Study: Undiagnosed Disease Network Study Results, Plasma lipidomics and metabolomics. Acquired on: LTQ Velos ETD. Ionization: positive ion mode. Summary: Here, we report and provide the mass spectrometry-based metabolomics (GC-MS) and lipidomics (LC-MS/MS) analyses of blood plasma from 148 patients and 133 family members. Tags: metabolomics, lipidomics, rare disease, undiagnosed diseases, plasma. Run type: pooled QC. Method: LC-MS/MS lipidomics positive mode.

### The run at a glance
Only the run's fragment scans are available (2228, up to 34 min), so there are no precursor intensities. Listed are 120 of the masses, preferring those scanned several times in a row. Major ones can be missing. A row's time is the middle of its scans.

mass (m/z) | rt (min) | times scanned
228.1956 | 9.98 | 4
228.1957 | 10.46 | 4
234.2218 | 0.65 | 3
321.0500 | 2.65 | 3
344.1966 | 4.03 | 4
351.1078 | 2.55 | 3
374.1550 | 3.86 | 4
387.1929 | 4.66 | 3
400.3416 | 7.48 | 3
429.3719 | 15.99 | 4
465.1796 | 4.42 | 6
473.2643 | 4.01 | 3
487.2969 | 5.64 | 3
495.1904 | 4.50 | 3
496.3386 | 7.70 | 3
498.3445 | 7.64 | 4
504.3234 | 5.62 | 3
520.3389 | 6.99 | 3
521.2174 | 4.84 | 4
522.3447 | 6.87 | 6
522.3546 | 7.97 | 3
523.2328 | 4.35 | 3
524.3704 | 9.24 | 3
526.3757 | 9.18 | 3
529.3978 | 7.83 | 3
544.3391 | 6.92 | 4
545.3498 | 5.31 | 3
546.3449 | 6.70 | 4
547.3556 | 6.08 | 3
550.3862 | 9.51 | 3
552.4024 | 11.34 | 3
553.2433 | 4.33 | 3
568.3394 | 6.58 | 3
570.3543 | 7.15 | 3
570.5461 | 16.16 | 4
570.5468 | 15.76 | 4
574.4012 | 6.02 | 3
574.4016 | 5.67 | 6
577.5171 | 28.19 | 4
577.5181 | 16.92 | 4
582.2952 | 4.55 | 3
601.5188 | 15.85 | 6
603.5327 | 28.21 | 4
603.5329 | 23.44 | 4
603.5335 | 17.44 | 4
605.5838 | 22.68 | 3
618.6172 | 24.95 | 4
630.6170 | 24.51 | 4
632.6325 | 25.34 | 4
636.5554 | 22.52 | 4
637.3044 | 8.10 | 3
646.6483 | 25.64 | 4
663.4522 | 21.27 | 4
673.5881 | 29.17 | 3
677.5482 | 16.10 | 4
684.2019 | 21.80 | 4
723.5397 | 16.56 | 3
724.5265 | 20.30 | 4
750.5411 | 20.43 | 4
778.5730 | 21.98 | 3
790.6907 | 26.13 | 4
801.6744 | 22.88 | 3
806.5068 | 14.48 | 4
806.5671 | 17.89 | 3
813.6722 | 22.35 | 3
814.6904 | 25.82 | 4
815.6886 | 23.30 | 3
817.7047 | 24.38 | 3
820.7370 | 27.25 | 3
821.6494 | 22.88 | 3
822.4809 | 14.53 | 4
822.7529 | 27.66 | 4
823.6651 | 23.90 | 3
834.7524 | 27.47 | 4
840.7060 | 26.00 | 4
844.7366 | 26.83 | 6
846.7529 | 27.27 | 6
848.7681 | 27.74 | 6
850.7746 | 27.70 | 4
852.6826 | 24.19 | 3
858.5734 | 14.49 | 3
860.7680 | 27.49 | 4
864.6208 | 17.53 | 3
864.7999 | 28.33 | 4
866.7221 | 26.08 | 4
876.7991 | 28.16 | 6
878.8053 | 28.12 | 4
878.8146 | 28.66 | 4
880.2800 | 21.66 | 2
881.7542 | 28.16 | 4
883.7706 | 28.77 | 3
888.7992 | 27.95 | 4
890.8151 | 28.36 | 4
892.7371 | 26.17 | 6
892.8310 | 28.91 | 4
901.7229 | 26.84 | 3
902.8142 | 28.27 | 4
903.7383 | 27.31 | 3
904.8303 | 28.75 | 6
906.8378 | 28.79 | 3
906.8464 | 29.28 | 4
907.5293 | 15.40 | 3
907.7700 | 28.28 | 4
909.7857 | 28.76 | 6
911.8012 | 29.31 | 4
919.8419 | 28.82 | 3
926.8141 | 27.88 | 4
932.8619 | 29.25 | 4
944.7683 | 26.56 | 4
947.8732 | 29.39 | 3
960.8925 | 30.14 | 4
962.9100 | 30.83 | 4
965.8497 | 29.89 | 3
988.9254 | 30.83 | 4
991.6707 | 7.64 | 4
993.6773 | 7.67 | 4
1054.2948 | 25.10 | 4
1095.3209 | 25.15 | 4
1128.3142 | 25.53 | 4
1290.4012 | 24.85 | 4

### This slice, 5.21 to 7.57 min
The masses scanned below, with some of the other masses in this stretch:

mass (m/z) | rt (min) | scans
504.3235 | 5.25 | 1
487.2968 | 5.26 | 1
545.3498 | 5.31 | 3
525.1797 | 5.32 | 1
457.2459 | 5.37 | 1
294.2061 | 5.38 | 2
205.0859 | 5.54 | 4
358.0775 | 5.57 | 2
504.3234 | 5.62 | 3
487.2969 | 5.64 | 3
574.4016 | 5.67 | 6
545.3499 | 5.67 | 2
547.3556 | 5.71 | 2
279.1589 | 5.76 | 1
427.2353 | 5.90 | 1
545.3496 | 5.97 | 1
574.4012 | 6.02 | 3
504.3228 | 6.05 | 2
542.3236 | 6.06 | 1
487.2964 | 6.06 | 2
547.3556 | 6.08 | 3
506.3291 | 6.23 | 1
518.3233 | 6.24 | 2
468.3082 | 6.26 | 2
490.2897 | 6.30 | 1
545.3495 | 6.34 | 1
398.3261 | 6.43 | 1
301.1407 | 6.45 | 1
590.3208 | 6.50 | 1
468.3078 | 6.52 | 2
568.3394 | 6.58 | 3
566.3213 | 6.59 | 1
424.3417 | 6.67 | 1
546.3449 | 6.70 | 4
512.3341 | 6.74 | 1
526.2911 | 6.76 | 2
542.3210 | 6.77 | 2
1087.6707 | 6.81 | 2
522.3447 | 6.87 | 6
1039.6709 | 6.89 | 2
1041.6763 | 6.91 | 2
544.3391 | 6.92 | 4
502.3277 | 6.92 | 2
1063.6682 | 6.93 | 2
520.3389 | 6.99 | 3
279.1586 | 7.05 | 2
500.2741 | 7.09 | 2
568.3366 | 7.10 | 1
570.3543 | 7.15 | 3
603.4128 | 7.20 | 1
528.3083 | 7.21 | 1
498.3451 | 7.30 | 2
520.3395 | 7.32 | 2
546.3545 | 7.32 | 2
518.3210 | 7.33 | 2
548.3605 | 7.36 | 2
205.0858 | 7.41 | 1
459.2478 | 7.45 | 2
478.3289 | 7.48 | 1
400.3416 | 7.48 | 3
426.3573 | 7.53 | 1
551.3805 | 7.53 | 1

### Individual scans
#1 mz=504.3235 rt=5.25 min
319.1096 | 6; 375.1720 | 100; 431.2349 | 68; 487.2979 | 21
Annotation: Ion formula probably C29H47NO4P+.
Chance of each structure for C29H43O4P [M+NH4]+: CC(C)(C)c1cc2c(c(C(C)(C)C)c1)OP(=O)(O)Oc1c(cc(C(C)(C)C)cc1C(C)(C)C)C2, p=0.47; something else, p=0.53
Peak formulas, by exact mass: 487.2979 C29H44O4P+ loss of NH3; 431.2349 C25H36O4P+ loss of C4H11N; 375.1720 C21H28O4P+; 319.1096 C17H20O4P+

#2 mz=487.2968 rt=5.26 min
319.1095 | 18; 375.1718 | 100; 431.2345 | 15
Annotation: [M+H]+ of C29H43O4P; best candidate, uncertain: CC(C)(C)c1cc2c(c(C(C)(C)C)c1)OP(=O)(O)Oc1c(cc(C(C)(C)C)cc1C(C)(C)C)C2. Likely class: Organic phosphoric acids and derivatives.
Chance of each structure for C29H43O4P [M+H]+: CC(C)(C)c1cc2c(c(C(C)(C)C)c1)OP(=O)(O)Oc1c(cc(C(C)(C)C)cc1C(C)(C)C)C2, p=0.52; something else, p=0.48
Peak formulas, by exact mass: 431.2345 C25H36O4P+ loss of C4H8; 375.1718 C21H28O4P+; 319.1095 C17H20O4P+

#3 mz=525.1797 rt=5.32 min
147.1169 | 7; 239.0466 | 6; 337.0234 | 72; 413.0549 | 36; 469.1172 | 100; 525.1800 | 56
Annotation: Ion formula probably C25H35O8P2+.
Chance of each structure for C25H34O8P2 [M+H]+: CC(C)(C)c1ccc(OP2(=O)OCC3(COP(=O)(Oc4ccccc4)OC3)CO2)c(C(C)(C)C)c1 (in silico), p=0.13; something else, p=0.87
Peak formulas, by exact mass: 525.1800 C25H35O8P2+ (precursor); 469.1172 C21H27O8P2+ loss of C4H8; 413.0549 C17H19O8P2+; 337.0234 C11H15O8P2+; 239.0466 C11H12O4P+; 147.1169 C11H15+

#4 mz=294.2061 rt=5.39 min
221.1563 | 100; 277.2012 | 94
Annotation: Ion formula probably C17H28NO3+. Much of the strong signal is not assigned to this ion.

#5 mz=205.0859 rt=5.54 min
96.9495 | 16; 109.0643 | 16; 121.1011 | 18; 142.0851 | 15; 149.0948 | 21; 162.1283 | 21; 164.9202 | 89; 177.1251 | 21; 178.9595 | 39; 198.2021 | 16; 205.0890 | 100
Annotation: Reads as inorganic or metal-containing ion. This scan alone may not settle the call.

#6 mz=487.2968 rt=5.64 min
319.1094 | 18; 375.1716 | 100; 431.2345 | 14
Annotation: [M+H]+ of C29H43O4P; best candidate, uncertain: CC(C)(C)c1cc2c(c(C(C)(C)C)c1)OP(=O)(O)Oc1c(cc(C(C)(C)C)cc1C(C)(C)C)C2. Likely class: Organic phosphoric acids and derivatives.
Chance of each structure for C29H43O4P [M+H]+: CC(C)(C)c1cc2c(c(C(C)(C)C)c1)OP(=O)(O)Oc1c(cc(C(C)(C)C)cc1C(C)(C)C)C2, p=0.54; CC(C)(C)c1ccc2c(C(C)(C)C)c1Cc1c(C(C)(C)C)ccc(c1C(C)(C)C)OP(=O)(O)O2, p=0.04; COP1(=O)Oc2c(cc(C(C)(C)C)cc2C(C)(C)C)-c2cc(C(C)(C)C)cc(C(C)(C)C)c2O1, p=0.04; CC(C)(C)c1cc2c(c(C(C)(C)C)c1)Cc1c(cc(C(C)(C)C)cc1C(C)(C)C)OP(=O)(O)O2, p=0.04; something else, p=0.34
Peak formulas, by exact mass: 431.2345 C25H36O4P+ loss of C4H8; 375.1716 C21H28O4P+; 319.1094 C17H20O4P+

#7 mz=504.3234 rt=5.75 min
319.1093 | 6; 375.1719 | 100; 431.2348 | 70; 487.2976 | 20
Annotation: Appears at about the same time as scan 6, and the two masses fit one molecule, C29H43O4P, as [M+H]+ there and [M+NH4]+ here. That would make the ion C29H47NO4P+.
Chance of each structure for C29H43O4P [M+NH4]+: CC(C)(C)c1cc2c(c(C(C)(C)C)c1)OP(=O)(O)Oc1c(cc(C(C)(C)C)cc1C(C)(C)C)C2, p=0.47; something else, p=0.53
Peak formulas, by exact mass: 487.2976 C29H44O4P+ loss of NH3; 431.2348 C25H36O4P+ loss of C4H11N; 375.1719 C21H28O4P+; 319.1093 C17H20O4P+

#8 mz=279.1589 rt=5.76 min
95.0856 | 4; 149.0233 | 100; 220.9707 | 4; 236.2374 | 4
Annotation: C16H23O4+; most likely C16H22O4 as [M+H]+. No structure assigned. Likely class: Benzene and substituted derivatives. This scan alone may not settle the call.
Chance of each structure for C16H22O4 [M+H]+: Dibutyl phthalate, CCCCOC(=O)c1ccccc1C(=O)OCCCC, p=0.23; Diisobutyl phthalate, CC(C)COC(=O)c1ccccc1C(=O)OCC(C)C, p=0.06; Octyl hydrogen phthalate, CCCCCCCCOC(=O)c1ccccc1C(=O)O, p=0.06; something else, p=0.65
Peak formulas, by exact mass: 149.0233 C8H5O3+

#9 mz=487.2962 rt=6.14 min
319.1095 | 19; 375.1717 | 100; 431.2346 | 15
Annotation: [M+H]+ of C29H43O4P; best candidate, uncertain: CC(C)(C)c1cc2c(c(C(C)(C)C)c1)OP(=O)(O)Oc1c(cc(C(C)(C)C)cc1C(C)(C)C)C2. Likely class: Organic phosphoric acids and derivatives.
Chance of each structure for C29H43O4P [M+H]+: CC(C)(C)c1cc2c(c(C(C)(C)C)c1)OP(=O)(O)Oc1c(cc(C(C)(C)C)cc1C(C)(C)C)C2, p=0.54; CC(C)(C)c1ccc2c(C(C)(C)C)c1Cc1c(C(C)(C)C)ccc(c1C(C)(C)C)OP(=O)(O)O2, p=0.04; COP1(=O)Oc2c(cc(C(C)(C)C)cc2C(C)(C)C)-c2cc(C(C)(C)C)cc(C(C)(C)C)c2O1, p=0.04; CC(C)(C)c1cc2c(c(C(C)(C)C)c1)Cc1c(cc(C(C)(C)C)cc1C(C)(C)C)OP(=O)(O)O2, p=0.04; something else, p=0.34
Peak formulas, by exact mass: 431.2346 C25H36O4P+ loss of C4H8; 375.1717 C21H28O4P+; 319.1095 C17H20O4P+

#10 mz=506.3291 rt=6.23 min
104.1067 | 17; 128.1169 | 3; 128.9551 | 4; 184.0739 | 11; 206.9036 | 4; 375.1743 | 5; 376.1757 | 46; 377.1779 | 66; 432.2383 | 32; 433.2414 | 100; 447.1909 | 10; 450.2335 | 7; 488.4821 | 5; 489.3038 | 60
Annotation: Neutral losses: NH3 to 489.3038. Low-mass fragments fit 104.1067 C5H14NO+. Often a marker: 104.1067 (choline); isomers are possible. No formula scored well. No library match.

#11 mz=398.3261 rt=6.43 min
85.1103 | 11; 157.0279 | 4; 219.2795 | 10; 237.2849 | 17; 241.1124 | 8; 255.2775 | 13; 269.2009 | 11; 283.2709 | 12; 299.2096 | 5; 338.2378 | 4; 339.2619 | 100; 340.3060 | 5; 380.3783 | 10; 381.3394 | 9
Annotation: Ion formula probably C23H44NO4+. This scan alone may not settle the call. Much of the strong signal is not assigned to this ion.

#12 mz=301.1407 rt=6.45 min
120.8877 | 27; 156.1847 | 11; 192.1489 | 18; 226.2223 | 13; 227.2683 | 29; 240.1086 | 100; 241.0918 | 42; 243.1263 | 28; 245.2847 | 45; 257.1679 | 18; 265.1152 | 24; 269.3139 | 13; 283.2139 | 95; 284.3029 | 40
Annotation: Ion formula C16H22NaO4+; adduct and structure open. This ion alone may not settle the call. Much of the strong signal is not assigned to this ion.

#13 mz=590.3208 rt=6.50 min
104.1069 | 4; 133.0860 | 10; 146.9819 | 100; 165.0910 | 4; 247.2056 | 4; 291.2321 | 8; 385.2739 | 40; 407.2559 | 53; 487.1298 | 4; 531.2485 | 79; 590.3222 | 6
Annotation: Probably LPC 22:6, C30H50NO7P, as [M+Na]+.
Peak formulas, by exact mass: 590.3222 C30H50NNaO7P+ (precursor); 531.2485 C27H41NaO7P+ loss of C3H9N; 385.2739 C25H37O3+; 291.2321 C19H31O2+; 247.2056 C17H27O+; 146.9819 C2H5NaO4P+; 104.1069 C5H14NO+

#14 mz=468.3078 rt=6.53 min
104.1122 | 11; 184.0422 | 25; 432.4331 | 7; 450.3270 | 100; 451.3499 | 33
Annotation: Ion formula probably C22H47NO7P+. Much of the strong signal is not assigned to this ion.

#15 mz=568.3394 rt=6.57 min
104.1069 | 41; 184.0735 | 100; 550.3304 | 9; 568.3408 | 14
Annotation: Appears at about the same time as scan 13, and the two masses fit one molecule, C30H50NO7P, as [M+Na]+ there and [M+H]+ here. Level 3: LPC 22:6 | C30H50NO7P | [M+H]+. The chain is known only by its carbons and double bonds.
Peak formulas, by exact mass: 568.3408 C30H51NO7P+ (precursor); 550.3304 C30H49NO6P+ loss of H2O; 184.0735 C5H15NO4P+; 104.1069 C5H14NO+

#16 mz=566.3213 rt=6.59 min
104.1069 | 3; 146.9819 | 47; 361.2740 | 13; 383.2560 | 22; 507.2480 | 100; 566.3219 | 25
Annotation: Probably LPC 20:4, C28H50NO7P, as [M+Na]+.
Peak formulas, by exact mass: 566.3219 C28H50NNaO7P+ (precursor); 507.2480 C25H41NaO7P+ loss of C3H9N; 361.2740 C23H37O3+; 146.9819 C2H5NaO4P+

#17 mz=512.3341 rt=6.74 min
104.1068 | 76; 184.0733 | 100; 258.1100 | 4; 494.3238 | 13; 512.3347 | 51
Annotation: Tentatively the lipid LPC 16:0;O (C24H50NO8P, [M+H]+).
Peak formulas, by exact mass: 512.3347 C24H51NO8P+ (precursor); 494.3238 C24H49NO7P+ loss of H2O; 258.1100 C8H21NO6P+; 184.0733 C5H15NO4P+; 104.1068 C5H14NO+

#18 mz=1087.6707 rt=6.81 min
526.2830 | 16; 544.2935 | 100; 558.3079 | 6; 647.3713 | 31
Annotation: Ion formula C56H101N2O14P2+; adduct and structure open. This scan alone may not settle the call. Much of the strong signal is not assigned to this ion.

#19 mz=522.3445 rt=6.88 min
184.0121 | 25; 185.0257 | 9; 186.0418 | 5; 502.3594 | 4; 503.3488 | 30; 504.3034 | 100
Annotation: Ion formula probably C26H51NO7P+. What was isolated is the M+2 isotope of that ion.

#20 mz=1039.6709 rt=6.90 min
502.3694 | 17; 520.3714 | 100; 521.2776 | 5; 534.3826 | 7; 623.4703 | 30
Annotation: Ion formula probably C52H101N2O14P2+. This scan alone may not settle the call. Much of the strong signal is not assigned to this ion.

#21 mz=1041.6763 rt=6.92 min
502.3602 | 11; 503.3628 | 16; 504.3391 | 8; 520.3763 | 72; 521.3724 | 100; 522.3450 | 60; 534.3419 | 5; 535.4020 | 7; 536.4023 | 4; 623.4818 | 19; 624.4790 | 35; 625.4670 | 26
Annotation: Ion formula probably C52H101N2O14P2+. What was isolated is the M+2 isotope of that ion.

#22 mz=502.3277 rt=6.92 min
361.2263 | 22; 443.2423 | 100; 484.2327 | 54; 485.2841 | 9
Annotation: Ion formula probably C26H49NO6P+. This scan alone may not settle the call.

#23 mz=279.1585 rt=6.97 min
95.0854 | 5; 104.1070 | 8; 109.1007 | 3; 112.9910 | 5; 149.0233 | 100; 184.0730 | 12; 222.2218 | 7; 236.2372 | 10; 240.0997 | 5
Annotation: C16H23O4+; most likely C16H22O4 as [M+H]+. No structure assigned. Likely class: Benzene and substituted derivatives.
Peak formulas, by exact mass: 149.0233 C8H5O3+; 95.0854 C7H11+

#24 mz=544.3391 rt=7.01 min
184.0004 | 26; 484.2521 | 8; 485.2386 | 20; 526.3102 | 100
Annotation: Ion formula C28H51NO7P+; adduct and structure open.

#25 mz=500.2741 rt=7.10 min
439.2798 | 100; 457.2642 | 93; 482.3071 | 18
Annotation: Ion formula C23H44NNaO7P+; adduct and structure open. This scan alone may not settle the call. Much of the strong signal is not assigned to this ion.

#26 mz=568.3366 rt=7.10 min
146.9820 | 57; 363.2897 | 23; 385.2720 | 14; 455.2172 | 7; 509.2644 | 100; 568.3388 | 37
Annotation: Probably LPC 20:3, C28H52NO7P, as [M+Na]+. This scan alone may not settle the call.
Peak formulas, by exact mass: 568.3388 C28H52NNaO7P+ (precursor); 509.2644 C25H43NaO7P+ loss of C3H9N; 455.2172 C21H37NaO7P+; 363.2897 C23H39O3+; 146.9820 C2H5NaO4P+

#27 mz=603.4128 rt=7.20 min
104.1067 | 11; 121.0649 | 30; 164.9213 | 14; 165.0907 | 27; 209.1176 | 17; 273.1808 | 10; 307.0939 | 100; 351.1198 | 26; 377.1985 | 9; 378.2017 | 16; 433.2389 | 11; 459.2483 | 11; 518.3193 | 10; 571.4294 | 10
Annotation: Low-mass fragments fit 121.0649 C8H9O+, 104.1067 C5H14NO+. No formula scored well. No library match.

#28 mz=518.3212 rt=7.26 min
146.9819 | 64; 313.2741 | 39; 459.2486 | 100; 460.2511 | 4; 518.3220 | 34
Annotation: Tentatively the lipid LPC 16:0 (C24H50NO7P, [M+Na]+).
Peak formulas, by exact mass: 518.3220 C24H50NNaO7P+ (precursor); 459.2486 C21H41NaO7P+ loss of C3H9N; 313.2741 C19H37O3+; 146.9819 C2H5NaO4P+

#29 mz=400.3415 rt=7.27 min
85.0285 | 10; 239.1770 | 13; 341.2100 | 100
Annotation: Ion formula probably C23H46NO4+. Much of the strong signal is not assigned to this ion.

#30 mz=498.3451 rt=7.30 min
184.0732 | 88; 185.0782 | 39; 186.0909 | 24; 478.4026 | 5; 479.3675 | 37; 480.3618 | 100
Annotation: Ion formula probably C24H51NO7P+. What was isolated is the M+2 isotope of that ion.

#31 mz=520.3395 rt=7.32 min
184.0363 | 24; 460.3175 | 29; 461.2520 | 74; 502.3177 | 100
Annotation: Ion formula C26H51NO7P+; adduct and structure open. This scan alone may not settle the call.

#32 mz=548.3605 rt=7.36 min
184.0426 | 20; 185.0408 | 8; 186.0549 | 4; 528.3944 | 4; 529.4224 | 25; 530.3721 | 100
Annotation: Ion formula probably C28H53NO7P+. What was isolated is the M+2 isotope of that ion.

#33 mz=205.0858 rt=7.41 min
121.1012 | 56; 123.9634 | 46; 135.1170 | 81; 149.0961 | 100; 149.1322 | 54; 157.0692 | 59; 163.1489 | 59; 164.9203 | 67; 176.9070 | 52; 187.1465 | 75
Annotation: Ion formula probably C12H13O3+. This scan alone may not settle the call.

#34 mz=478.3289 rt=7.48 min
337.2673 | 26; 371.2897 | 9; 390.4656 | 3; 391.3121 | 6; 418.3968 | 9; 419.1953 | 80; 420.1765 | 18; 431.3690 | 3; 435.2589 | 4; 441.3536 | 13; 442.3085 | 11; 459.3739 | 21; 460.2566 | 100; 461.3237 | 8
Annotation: Ion formula probably C24H49NO6P+. This scan alone may not settle the call. Much of the strong signal is not assigned to this ion.

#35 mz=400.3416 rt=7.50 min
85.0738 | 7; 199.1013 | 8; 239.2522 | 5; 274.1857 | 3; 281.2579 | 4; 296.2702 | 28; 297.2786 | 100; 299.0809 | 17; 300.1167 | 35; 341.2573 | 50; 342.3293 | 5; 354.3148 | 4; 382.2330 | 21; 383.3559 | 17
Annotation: Ion formula C23H46NO4+; adduct and structure open.

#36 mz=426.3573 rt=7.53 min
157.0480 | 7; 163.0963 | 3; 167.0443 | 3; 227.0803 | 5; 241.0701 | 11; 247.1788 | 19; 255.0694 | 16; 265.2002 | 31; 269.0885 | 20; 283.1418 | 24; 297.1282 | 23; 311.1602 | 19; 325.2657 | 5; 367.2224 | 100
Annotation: Ion formula probably C25H48NO4+. This scan alone may not settle the call. Much of the strong signal is not assigned to this ion.

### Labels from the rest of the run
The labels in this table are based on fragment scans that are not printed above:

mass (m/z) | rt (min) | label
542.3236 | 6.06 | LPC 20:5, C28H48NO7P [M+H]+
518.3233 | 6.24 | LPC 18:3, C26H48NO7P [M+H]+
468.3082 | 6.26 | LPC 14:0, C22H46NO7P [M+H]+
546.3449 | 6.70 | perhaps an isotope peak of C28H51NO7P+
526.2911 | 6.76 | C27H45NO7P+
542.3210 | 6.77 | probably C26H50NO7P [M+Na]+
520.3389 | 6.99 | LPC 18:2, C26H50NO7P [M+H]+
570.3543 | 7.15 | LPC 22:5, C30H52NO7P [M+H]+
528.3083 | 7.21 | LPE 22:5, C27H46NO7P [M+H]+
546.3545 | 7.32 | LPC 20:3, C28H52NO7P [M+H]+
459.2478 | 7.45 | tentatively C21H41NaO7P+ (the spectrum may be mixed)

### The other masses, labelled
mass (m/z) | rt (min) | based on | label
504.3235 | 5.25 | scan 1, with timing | probably [M+NH4]+ of the molecule that gives 487.2968 (C29H43O4P), usually a lab contaminant
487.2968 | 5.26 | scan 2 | tentatively CC(C)(C)c1cc2c(c(C(C)(C)C)c1)OP(=O)(O)Oc1c(cc(C(C)(C)C)cc1C(C)(C)C)C2, C29H43O4P [M+H]+, usually a lab contaminant
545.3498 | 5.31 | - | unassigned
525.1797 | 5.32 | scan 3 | tentatively C25H35O8P2+
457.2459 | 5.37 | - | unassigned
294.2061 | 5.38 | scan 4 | tentatively C17H28NO3+ (the spectrum may be mixed)
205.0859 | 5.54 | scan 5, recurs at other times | probably an inorganic or metal-containing ion (perhaps background, or a peak's tail)
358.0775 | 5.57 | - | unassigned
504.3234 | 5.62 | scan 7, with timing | probably [M+NH4]+ of the molecule that gives 487.2969 (C29H43O4P), usually a lab contaminant
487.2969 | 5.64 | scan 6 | tentatively CC(C)(C)c1cc2c(c(C(C)(C)C)c1)OP(=O)(O)Oc1c(cc(C(C)(C)C)cc1C(C)(C)C)C2, C29H43O4P [M+H]+, usually a lab contaminant
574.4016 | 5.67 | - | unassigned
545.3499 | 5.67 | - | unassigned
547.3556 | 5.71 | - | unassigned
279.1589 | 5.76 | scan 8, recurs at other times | probably C16H22O4 [M+H]+ (perhaps background, or a peak's tail)
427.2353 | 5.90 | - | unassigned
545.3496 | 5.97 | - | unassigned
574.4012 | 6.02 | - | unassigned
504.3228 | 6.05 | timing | probably [M+NH4]+ of the molecule that gives 487.2964 (C29H43O4P), usually a lab contaminant
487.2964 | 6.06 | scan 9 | tentatively CC(C)(C)c1cc2c(c(C(C)(C)C)c1)OP(=O)(O)Oc1c(cc(C(C)(C)C)cc1C(C)(C)C)C2, C29H43O4P [M+H]+, usually a lab contaminant
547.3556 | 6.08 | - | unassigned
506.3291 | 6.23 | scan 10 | unassigned
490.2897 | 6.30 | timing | probably [M+Na]+ of the molecule that gives 468.3082 (LPC 14:0)
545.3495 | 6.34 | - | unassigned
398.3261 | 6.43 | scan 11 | tentatively C23H44NO4+ (the spectrum may be mixed)
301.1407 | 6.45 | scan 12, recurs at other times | probably C16H22NaO4+ (the spectrum may be mixed) (perhaps background, or a peak's tail)
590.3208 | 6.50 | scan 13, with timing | probably [M+Na]+ of the molecule that gives 568.3394 (LPC 22:6)
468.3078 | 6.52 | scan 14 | tentatively C22H47NO7P+ (the spectrum may be mixed)
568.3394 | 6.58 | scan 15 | LPC 22:6, C30H50NO7P [M+H]+
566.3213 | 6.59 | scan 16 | likely LPC 20:4, C28H50NO7P [M+Na]+
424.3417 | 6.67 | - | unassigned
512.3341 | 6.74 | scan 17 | tentatively LPC 16:0;O, C24H50NO8P [M+H]+
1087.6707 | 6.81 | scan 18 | probably C56H101N2O14P2+ (the spectrum may be mixed)
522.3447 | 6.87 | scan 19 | perhaps an isotope peak of C26H51NO7P+
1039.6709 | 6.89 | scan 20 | tentatively C52H101N2O14P2+ (the spectrum may be mixed)
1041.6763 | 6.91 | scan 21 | perhaps an isotope peak of C52H101N2O14P2+
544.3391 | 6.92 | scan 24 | probably C28H51NO7P+
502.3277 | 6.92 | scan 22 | tentatively C26H49NO6P+
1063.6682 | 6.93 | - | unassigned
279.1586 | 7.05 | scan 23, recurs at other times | probably C16H22O4 [M+H]+ (perhaps background, or a peak's tail)
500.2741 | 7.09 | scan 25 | probably C23H44NNaO7P+ (the spectrum may be mixed)
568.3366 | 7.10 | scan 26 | likely LPC 20:3, C28H52NO7P [M+Na]+
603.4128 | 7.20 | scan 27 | unassigned
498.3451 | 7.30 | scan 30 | perhaps an isotope peak of C24H51NO7P+
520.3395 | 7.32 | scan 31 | probably C26H51NO7P+
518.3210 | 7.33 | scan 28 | tentatively LPC 16:0, C24H50NO7P [M+Na]+
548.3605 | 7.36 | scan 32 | perhaps an isotope peak of C28H53NO7P+
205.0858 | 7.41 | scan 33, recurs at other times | tentatively C12H13O3+ (perhaps background, or a peak's tail)
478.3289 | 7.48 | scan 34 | tentatively C24H49NO6P+ (the spectrum may be mixed)
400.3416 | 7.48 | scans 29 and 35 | tentatively C23H46NO4+ (the spectrum may be mixed)
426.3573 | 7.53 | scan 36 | tentatively C25H48NO4+ (the spectrum may be mixed)
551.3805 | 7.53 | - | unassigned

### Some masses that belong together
- At 5.26 min, 2 masses probably come from one molecule, tentatively CC(C)(C)c1cc2c(c(C(C)(C)C)c1)OP(=O)(O)Oc1c(cc(C(C)(C)C)cc1C(C)(C)C)C2 (C29H43O4P), usually a lab contaminant: 487.2968 [M+H]+ and 504.3235 [M+NH4]+.
- At 5.64 min, 2 masses probably come from one molecule, tentatively CC(C)(C)c1cc2c(c(C(C)(C)C)c1)OP(=O)(O)Oc1c(cc(C(C)(C)C)cc1C(C)(C)C)C2 (C29H43O4P), usually a lab contaminant: 487.2969 [M+H]+ and 504.3234 [M+NH4]+.
- At 6.06 min, 2 masses probably come from one molecule, tentatively CC(C)(C)c1cc2c(c(C(C)(C)C)c1)OP(=O)(O)Oc1c(cc(C(C)(C)C)cc1C(C)(C)C)C2 (C29H43O4P), usually a lab contaminant: 487.2964 [M+H]+ and 504.3228 [M+NH4]+.
- At 6.26 min, 2 masses probably come from one molecule, LPC 14:0 (C22H46NO7P): 468.3082 [M+H]+ and 490.2897 [M+Na]+.
- At 6.58 min, 2 masses probably come from one molecule, LPC 22:6 (C30H50NO7P): 568.3394 [M+H]+ and 590.3208 [M+Na]+.